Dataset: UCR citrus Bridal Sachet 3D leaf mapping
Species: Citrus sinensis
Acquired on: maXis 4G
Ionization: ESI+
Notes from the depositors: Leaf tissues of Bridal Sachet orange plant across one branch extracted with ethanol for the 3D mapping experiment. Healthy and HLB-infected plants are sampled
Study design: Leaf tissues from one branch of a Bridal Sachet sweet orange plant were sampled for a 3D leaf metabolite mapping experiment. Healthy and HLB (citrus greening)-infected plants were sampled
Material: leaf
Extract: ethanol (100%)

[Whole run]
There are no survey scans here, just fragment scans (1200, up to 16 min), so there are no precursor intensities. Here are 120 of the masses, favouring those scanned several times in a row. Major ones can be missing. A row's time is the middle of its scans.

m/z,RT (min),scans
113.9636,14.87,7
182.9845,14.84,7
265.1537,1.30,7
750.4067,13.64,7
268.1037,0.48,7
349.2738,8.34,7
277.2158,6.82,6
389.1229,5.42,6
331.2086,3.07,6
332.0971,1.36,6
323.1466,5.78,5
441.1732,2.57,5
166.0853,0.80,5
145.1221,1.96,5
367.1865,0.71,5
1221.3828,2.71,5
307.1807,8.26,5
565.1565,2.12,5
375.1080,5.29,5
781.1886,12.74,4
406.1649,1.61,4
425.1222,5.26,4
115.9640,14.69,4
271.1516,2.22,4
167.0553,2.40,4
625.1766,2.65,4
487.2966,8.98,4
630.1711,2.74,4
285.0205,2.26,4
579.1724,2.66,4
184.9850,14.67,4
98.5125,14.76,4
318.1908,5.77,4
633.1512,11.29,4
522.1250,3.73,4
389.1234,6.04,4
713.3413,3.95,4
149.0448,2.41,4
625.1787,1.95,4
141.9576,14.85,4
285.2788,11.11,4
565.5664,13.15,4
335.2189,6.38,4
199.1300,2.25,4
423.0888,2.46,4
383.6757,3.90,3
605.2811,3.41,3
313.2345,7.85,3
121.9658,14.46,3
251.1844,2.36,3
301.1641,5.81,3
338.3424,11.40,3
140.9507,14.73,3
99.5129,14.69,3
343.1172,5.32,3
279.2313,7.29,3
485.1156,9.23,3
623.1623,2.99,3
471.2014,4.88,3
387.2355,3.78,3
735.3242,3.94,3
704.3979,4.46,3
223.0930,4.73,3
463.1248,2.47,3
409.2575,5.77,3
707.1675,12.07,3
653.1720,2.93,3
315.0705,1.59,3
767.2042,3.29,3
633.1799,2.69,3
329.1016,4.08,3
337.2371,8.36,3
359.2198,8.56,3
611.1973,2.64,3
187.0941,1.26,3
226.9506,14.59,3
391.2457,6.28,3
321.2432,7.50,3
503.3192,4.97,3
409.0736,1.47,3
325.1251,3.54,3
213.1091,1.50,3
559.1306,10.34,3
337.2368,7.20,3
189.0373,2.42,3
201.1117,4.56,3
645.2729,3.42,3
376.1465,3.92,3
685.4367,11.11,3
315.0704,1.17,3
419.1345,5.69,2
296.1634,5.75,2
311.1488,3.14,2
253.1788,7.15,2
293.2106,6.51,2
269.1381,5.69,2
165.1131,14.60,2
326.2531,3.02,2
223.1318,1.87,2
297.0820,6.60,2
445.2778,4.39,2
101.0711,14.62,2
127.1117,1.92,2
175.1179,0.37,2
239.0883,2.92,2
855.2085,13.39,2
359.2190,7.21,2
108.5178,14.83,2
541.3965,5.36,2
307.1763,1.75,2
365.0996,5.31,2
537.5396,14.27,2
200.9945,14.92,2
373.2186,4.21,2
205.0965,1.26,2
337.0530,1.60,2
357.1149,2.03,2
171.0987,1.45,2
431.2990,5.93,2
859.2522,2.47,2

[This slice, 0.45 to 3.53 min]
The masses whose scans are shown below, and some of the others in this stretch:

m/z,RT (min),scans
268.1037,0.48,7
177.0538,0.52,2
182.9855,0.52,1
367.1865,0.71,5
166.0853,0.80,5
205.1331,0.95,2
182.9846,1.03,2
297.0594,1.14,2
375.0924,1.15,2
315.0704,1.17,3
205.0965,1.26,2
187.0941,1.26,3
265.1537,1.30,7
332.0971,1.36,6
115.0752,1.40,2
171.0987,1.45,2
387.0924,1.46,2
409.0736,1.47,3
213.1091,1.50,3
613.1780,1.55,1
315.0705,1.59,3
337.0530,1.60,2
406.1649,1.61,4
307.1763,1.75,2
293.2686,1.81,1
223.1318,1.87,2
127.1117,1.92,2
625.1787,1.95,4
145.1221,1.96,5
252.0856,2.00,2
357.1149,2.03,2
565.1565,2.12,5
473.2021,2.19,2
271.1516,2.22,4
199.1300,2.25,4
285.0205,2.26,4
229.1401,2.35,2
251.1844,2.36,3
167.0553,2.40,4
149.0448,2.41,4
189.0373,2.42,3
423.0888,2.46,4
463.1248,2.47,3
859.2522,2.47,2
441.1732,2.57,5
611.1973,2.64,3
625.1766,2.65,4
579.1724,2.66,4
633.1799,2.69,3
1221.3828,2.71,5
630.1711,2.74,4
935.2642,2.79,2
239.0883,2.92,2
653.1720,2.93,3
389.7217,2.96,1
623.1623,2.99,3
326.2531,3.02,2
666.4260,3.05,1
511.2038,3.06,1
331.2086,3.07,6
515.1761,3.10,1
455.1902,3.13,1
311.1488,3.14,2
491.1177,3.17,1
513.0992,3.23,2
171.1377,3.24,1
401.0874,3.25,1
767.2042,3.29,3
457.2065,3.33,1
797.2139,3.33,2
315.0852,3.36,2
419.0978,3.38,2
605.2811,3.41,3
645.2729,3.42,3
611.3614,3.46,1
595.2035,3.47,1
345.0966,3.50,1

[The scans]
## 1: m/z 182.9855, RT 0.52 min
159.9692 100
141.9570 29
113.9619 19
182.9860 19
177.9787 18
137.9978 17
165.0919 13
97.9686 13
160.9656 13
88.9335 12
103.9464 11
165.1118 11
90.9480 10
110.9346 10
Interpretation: Likely inorganic or metal-containing ion.

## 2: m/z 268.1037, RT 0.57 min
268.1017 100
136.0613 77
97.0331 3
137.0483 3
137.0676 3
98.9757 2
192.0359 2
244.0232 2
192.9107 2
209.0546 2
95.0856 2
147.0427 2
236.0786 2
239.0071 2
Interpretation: Tentatively Adenosine, Nc1ncnc2c1ncn2C1OC(CO)C(O)C1O or a related isomer (C10H13N5O4, [M+H]+).
Chance of each structure for C10H13N5O4 [M+H]+:
- Adenosine, Nc1ncnc2c1ncn2C1OC(CO)C(O)C1O (0.50)
- 5-[(6-aminopurin-9-yl)methyl]oxolane-2,3,4-triol, Nc1ncnc2c1ncn2CC1OC(O)C(O)C1O (0.04)
- not listed (0.46)
Annotated peaks:
- 136.0613 C5H6N5+
- 268.1017 C10H14N5O4+ precursor

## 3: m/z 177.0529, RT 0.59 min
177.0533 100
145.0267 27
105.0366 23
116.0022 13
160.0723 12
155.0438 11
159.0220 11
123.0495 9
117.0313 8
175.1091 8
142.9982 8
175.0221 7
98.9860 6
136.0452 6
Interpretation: Ion formula C10H9O3+; adduct and structure open. This scan alone may not settle the call.

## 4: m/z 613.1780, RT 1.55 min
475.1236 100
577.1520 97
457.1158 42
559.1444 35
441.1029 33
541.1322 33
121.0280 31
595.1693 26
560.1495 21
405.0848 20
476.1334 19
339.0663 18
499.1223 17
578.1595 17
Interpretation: Likely formula C27H32O16 ([M+H]+, ion C27H33O16+).
Chance of each structure for C27H32O16 [M+H]+:
- O=C(CC(=O)c1c(O)c(C2OC(CO)C(O)C(O)C2O)c(O)c(C2OC(CO)C(O)C(O)C2O)c1O)c1ccc(O)cc1 (0.15)
- O=C1CC(O)(c2ccc(O)cc2)Oc2c1c(O)c(C1OC(CO)C(O)C(O)C1O)c(O)c2C1OC(CO)C(O)C(O)C1O (0.10)
- not listed (0.75)
Annotated peaks:
- 121.0280 C7H5O2+
- 405.0848 C12H21O15+
- 441.1029 C19H21O12+
- 457.1158 C16H25O15+
- 499.1223 C25H23O11+
- 541.1322 C27H25O12+
- 559.1444 C27H27O13+ (3 H2O lost)
- 577.1520 C27H29O14+ (2 H2O lost)
- 595.1693 C27H31O15+ (H2O lost)

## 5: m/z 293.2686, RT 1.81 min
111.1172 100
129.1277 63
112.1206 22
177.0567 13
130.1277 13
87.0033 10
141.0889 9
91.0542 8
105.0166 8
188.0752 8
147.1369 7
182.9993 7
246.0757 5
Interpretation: Ion formula C16H37O4+; adduct and structure open.
Annotated peaks:
- 111.1172 C8H15+
- 129.1277 C8H17O+
- 147.1369 C8H19O2+

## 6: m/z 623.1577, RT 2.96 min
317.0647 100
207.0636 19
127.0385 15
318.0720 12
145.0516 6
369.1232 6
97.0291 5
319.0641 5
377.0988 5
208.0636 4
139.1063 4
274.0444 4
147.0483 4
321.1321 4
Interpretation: Likely formula C28H30O16 ([M+H]+, ion C28H31O16+).
Annotated peaks:
- 97.0291 C5H5O2+
- 127.0385 C6H7O3+
- 207.0636 C11H11O4+
- 317.0647 C16H13O7+
- 319.0641 C12H15O10+
- 321.1321 C17H21O6+
- 377.0988 C22H17O6+

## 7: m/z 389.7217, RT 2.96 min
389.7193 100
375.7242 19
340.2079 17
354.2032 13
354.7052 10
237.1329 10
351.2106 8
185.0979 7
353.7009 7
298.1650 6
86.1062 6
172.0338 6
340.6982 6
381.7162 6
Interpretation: Mass differences fit 2 H2O to 353.7009.

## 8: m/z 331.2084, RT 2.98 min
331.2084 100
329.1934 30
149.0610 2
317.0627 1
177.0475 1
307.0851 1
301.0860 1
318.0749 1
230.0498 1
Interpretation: Tentative composition C15H32NaO6+. This ion alone may not settle the call.

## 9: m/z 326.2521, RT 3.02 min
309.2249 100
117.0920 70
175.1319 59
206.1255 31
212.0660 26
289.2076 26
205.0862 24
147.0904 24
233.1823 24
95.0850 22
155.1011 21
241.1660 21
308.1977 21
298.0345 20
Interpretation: Ion formula C15H36NO6+; adduct and structure open. This scan alone may not settle the call.

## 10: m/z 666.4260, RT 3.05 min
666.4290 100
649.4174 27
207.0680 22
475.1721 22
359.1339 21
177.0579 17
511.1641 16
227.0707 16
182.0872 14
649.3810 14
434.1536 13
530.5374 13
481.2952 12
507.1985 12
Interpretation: Tentative composition C29H64NO15+. This scan alone may not settle the call.

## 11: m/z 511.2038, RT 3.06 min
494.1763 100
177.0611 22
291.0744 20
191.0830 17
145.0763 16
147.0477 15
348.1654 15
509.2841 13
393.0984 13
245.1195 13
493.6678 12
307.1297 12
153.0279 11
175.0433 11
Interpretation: Mass differences fit NH3 to 494.1763. Tentative formulas, best first: C25H30F3N2O6+ 0.45; C23H29F2N4O7+ 0.15.

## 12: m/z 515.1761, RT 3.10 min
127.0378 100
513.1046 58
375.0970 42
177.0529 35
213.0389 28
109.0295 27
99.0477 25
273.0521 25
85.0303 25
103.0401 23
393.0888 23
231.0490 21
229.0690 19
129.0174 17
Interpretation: Tentative composition C23H31O13+.
Annotated peaks:
- 103.0401 C4H7O3+
- 109.0295 C6H5O2+
- 127.0378 C6H7O3+
- 129.0174 C5H5O4+
- 177.0529 C10H9O3+
- 213.0389 C9H9O6+
- 229.0690 C10H13O6+
- 231.0490 C9H11O7+

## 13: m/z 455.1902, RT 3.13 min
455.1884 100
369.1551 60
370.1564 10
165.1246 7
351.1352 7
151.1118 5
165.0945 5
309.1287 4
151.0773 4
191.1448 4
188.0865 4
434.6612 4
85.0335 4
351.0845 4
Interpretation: Likely formula C20H32O10 ([M+Na]+, ion C20H32NaO10+). This scan alone may not settle the call.
Annotated peaks:
- 151.1118 C10H15O+
- 165.1246 C9H18NaO+
- 309.1287 C14H22NaO6+
- 369.1551 C18H25O8+
- 455.1884 C20H32NaO10+ precursor

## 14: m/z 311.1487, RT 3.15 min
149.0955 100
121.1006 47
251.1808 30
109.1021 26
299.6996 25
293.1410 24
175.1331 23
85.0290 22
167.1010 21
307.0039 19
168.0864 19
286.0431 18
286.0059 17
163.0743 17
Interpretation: Mass differences fit C6H10O5 to 149.0955.

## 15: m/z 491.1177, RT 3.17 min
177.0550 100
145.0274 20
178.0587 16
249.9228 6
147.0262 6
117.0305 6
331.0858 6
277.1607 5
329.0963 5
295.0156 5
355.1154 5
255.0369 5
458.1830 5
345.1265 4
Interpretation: Tentative composition C23H23O12+.
Annotated peaks:
- 145.0274 C9H5O2+
- 177.0550 C10H9O3+
- 355.1154 C20H19O6+

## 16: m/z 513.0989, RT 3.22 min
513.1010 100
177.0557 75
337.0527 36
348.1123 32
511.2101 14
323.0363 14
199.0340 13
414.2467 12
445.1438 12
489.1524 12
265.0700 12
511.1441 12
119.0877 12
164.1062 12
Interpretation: Tentative composition C23H22NaO12+.
Annotated peaks:
- 177.0557 C10H9O3+
- 199.0340 C10H8NaO3+
- 265.0700 C13H13O6+
- 513.1010 C23H22NaO12+ precursor

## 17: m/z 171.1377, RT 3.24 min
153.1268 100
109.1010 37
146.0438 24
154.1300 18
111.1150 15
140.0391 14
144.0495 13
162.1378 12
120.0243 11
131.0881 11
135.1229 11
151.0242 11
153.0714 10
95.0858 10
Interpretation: Likely formula C10H18O2 ([M+H]+, ion C10H19O2+).
Chance of each structure for C10H18O2 [M+H]+:
- delta-Decalactone, CCCCCC1CCCC(=O)O1 (0.09)
- gamma-Decalactone, CCCCCCC1CCC(=O)O1 (0.03)
- 6-ethyl-4,5,5-trimethyloxan-2-one, CCC1OC(=O)CC(C)C1(C)C (0.03)
- not listed (0.85)
Annotated peaks:
- 95.0858 C7H11+ (C3H8O2 lost)
- 109.1010 C8H13+ (C2H6O2 lost)
- 111.1150 C8H15+ (C2H4O2 lost)
- 153.1268 C10H17O+ (H2O lost)

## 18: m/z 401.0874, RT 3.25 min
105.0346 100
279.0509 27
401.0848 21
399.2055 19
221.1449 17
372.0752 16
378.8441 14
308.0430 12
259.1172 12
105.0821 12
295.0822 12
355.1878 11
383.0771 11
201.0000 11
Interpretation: Tentative composition C20H17O9+. This ion alone may not settle the call.

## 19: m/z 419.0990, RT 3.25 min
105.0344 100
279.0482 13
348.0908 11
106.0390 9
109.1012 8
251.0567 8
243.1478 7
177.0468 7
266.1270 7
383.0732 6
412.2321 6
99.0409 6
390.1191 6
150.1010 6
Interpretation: Ion formula C20H19O10+; adduct and structure open. This scan alone may not settle the call.
Annotated peaks:
- 105.0344 C7H5O+
- 109.1012 C8H13+
- 279.0482 C13H11O7+
- 383.0732 C20H15O8+ (2 H2O lost)

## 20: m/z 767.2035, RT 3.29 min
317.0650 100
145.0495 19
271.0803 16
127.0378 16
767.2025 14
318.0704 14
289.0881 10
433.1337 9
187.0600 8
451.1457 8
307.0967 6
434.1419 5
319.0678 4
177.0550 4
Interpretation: Likely formula C34H38O20 ([M+H]+, ion C34H39O20+).
Chance of each structure for C34H38O20 [M+H]+:
- COc1cc(-c2oc3cc(O)cc(O)c3c(=O)c2OC2OC(COC(=O)CC(C)(O)CC(=O)O)C(O)C(O)C2OC2OC(C)C(=O)C(O)C2O)ccc1O (in silico) (0.11)
- not listed (0.89)
Annotated peaks:
- 127.0378 C6H7O3+
- 145.0495 C6H9O4+
- 177.0550 C10H9O3+
- 187.0600 C8H11O5+
- 271.0803 C12H15O7+
- 289.0881 C12H17O8+
- 307.0967 C19H15O4+
- 317.0650 C16H13O7+
- 433.1337 C18H25O12+
- 451.1457 C18H27O13+
- 767.2025 C34H39O20+ precursor

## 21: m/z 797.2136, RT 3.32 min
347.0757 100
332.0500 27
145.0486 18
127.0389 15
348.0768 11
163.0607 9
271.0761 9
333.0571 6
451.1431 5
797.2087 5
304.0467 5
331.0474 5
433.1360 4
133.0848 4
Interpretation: Likely formula C35H40O21 ([M+H]+, ion C35H41O21+).
Annotated peaks:
- 127.0389 C6H7O3+
- 133.0848 C6H13O3+
- 145.0486 C6H9O4+
- 163.0607 C6H11O5+
- 271.0761 C19H11O2+
- 331.0474 C9H15O13+
- 333.0571 C16H13O8+
- 347.0757 C17H15O8+
- 433.1360 C18H25O12+
- 451.1431 C18H27O13+
- 797.2087 C35H41O21+ precursor

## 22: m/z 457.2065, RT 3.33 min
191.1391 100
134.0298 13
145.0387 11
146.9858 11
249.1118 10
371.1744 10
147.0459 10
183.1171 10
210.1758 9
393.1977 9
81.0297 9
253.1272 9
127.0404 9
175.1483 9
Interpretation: Tentative composition C22H33O10+. This scan alone may not settle the call. Much of the strong signal is not assigned to this ion.

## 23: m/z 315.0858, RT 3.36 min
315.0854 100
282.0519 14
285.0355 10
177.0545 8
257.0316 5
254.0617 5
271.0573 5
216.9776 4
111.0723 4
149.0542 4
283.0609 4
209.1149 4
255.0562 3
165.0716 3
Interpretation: Tentative composition C17H15O6+.

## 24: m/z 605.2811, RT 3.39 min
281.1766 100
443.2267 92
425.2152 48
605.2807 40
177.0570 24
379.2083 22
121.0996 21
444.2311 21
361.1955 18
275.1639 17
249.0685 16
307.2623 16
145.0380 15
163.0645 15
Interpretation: Mass differences fit C6H10O5 to 443.2267, C6H12O6 to 425.2152, C12H20O10 to 281.1766.

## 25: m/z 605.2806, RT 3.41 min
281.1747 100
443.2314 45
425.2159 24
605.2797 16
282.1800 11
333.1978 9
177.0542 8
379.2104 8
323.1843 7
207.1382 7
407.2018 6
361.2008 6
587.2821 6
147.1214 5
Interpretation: Mass differences fit C6H12O6 to 425.2159, C12H20O10 to 281.1747.

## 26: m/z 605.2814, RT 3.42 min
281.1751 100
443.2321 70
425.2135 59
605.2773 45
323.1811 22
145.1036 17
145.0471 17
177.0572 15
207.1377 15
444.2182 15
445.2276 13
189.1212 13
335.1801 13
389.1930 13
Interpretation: Mass differences fit C6H12O6 to 425.2135, C12H20O10 to 281.1751.

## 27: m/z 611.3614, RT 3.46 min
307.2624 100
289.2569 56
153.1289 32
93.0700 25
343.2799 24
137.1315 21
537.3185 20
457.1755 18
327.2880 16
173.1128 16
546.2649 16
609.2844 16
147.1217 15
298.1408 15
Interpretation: No confident match or formula.

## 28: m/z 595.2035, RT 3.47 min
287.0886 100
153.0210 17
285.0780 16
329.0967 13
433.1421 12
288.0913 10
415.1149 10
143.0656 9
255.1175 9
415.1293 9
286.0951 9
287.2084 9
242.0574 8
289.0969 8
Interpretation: Tentative composition C28H35O14+. Likely class: Flavonoids.
Annotated peaks:
- 255.1175 C20H15+
- 285.0780 C9H17O10+
- 287.0886 C16H15O5+
- 415.1149 C25H19O6+

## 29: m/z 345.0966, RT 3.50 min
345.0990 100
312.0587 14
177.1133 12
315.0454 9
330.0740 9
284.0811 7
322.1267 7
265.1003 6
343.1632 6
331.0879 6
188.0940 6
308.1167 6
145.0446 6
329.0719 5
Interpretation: Likely formula C18H16O7 ([M+H]+, ion C18H17O7+).

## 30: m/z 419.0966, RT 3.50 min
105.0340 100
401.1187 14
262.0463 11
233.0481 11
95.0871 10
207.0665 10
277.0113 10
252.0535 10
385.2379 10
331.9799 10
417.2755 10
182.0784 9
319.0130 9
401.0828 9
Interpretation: Ion formula C20H19O10+; adduct and structure open. Likely class: Organooxygen compounds. This scan alone may not settle the call.
Annotated peaks:
- 105.0340 C7H5O+
- 401.0828 C20H17O9+ (H2O lost)

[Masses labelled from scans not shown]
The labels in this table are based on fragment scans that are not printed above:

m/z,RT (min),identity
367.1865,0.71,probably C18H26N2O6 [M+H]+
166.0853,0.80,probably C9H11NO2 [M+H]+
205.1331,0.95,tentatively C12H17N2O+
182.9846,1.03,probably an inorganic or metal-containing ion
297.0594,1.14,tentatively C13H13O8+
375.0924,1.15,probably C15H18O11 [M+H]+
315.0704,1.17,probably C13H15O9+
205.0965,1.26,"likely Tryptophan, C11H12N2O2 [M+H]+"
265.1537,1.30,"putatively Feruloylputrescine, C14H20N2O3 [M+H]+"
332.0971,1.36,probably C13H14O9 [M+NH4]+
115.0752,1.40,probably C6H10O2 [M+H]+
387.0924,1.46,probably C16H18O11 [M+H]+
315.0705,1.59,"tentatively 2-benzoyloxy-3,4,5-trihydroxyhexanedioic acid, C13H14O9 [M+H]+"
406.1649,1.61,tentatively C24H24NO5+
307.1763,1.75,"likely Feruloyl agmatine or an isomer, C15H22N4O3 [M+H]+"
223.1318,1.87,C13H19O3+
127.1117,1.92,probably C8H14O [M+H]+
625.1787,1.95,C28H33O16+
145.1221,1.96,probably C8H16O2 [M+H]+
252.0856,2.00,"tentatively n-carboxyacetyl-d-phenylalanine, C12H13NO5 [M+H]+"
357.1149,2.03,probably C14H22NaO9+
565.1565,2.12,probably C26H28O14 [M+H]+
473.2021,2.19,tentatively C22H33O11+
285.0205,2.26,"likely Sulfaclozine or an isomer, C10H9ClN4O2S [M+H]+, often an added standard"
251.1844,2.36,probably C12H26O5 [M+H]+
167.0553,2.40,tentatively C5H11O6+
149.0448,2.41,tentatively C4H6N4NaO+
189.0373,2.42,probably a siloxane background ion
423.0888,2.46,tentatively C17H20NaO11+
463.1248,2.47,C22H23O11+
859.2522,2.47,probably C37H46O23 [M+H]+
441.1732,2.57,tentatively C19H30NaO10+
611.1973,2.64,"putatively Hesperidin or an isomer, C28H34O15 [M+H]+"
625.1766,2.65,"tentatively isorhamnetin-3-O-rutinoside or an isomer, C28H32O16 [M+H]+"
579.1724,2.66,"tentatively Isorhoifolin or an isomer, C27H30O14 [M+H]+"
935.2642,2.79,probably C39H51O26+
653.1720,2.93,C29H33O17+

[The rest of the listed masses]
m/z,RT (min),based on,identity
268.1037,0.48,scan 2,"tentatively Adenosine or an isomer, C10H13N5O4 [M+H]+"
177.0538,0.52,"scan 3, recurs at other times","probably C10H9O3+ (perhaps background, or a peak's tail)"
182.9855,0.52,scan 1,probably an inorganic or metal-containing ion
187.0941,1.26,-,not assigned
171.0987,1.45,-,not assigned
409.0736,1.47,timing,probably [M+Na]+ of the molecule that gives 387.0924 (C16H18O11)
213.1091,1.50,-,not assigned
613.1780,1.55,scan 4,probably C27H32O16 [M+H]+
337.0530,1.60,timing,probably [M+Na]+ of the molecule that gives 315.0705 (C13H14O9)
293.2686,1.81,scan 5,C16H37O4+
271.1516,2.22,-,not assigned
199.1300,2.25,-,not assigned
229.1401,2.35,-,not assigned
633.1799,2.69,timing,probably [M+Na]+ of the molecule that gives 611.1973 (putatively Hesperidin or an isomer)
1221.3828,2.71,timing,probably [2M+H]+ of the molecule that gives 611.1973 (putatively Hesperidin or an isomer)
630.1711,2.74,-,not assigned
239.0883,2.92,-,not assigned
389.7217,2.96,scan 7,not assigned
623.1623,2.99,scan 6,probably C28H30O16 [M+H]+
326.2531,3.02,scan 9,probably C15H36NO6+
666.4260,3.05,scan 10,tentatively C29H64NO15+
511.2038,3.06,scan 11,not assigned
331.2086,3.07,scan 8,tentatively C15H32NaO6+
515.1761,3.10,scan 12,tentatively C23H31O13+
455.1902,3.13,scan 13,probably C20H32O10 [M+Na]+
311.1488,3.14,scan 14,not assigned
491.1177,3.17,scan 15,tentatively C23H23O12+
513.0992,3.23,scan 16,tentatively C23H22NaO12+
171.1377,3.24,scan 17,probably C10H18O2 [M+H]+
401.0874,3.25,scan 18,tentatively C20H17O9+
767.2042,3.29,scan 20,probably C34H38O20 [M+H]+
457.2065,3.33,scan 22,tentatively C22H33O10+ (the spectrum may be mixed)
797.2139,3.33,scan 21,probably C35H40O21 [M+H]+
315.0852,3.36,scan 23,tentatively C17H15O6+
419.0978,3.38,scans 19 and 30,probably C20H19O10+
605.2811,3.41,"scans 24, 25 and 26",not assigned
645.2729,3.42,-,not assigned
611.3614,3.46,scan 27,not assigned
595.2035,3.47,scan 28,tentatively C28H35O14+
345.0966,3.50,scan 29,probably C18H16O7 [M+H]+

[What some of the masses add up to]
- At 1.46 min, 2 masses probably come from one molecule, C16H18O11: 387.0924 [M+H]+ and 409.0736 [M+Na]+.
- At 1.59 min, 2 masses probably come from one molecule, tentatively 2-benzoyloxy-3,4,5-trihydroxyhexanedioic acid (C13H14O9): 315.0705 [M+H]+ and 337.0530 [M+Na]+.
- At 2.64 min, 3 masses probably come from one molecule, putatively Hesperidin or an isomer (C28H34O15): 611.1973 [M+H]+, 633.1799 [M+Na]+ and 1221.3828 [2M+H]+.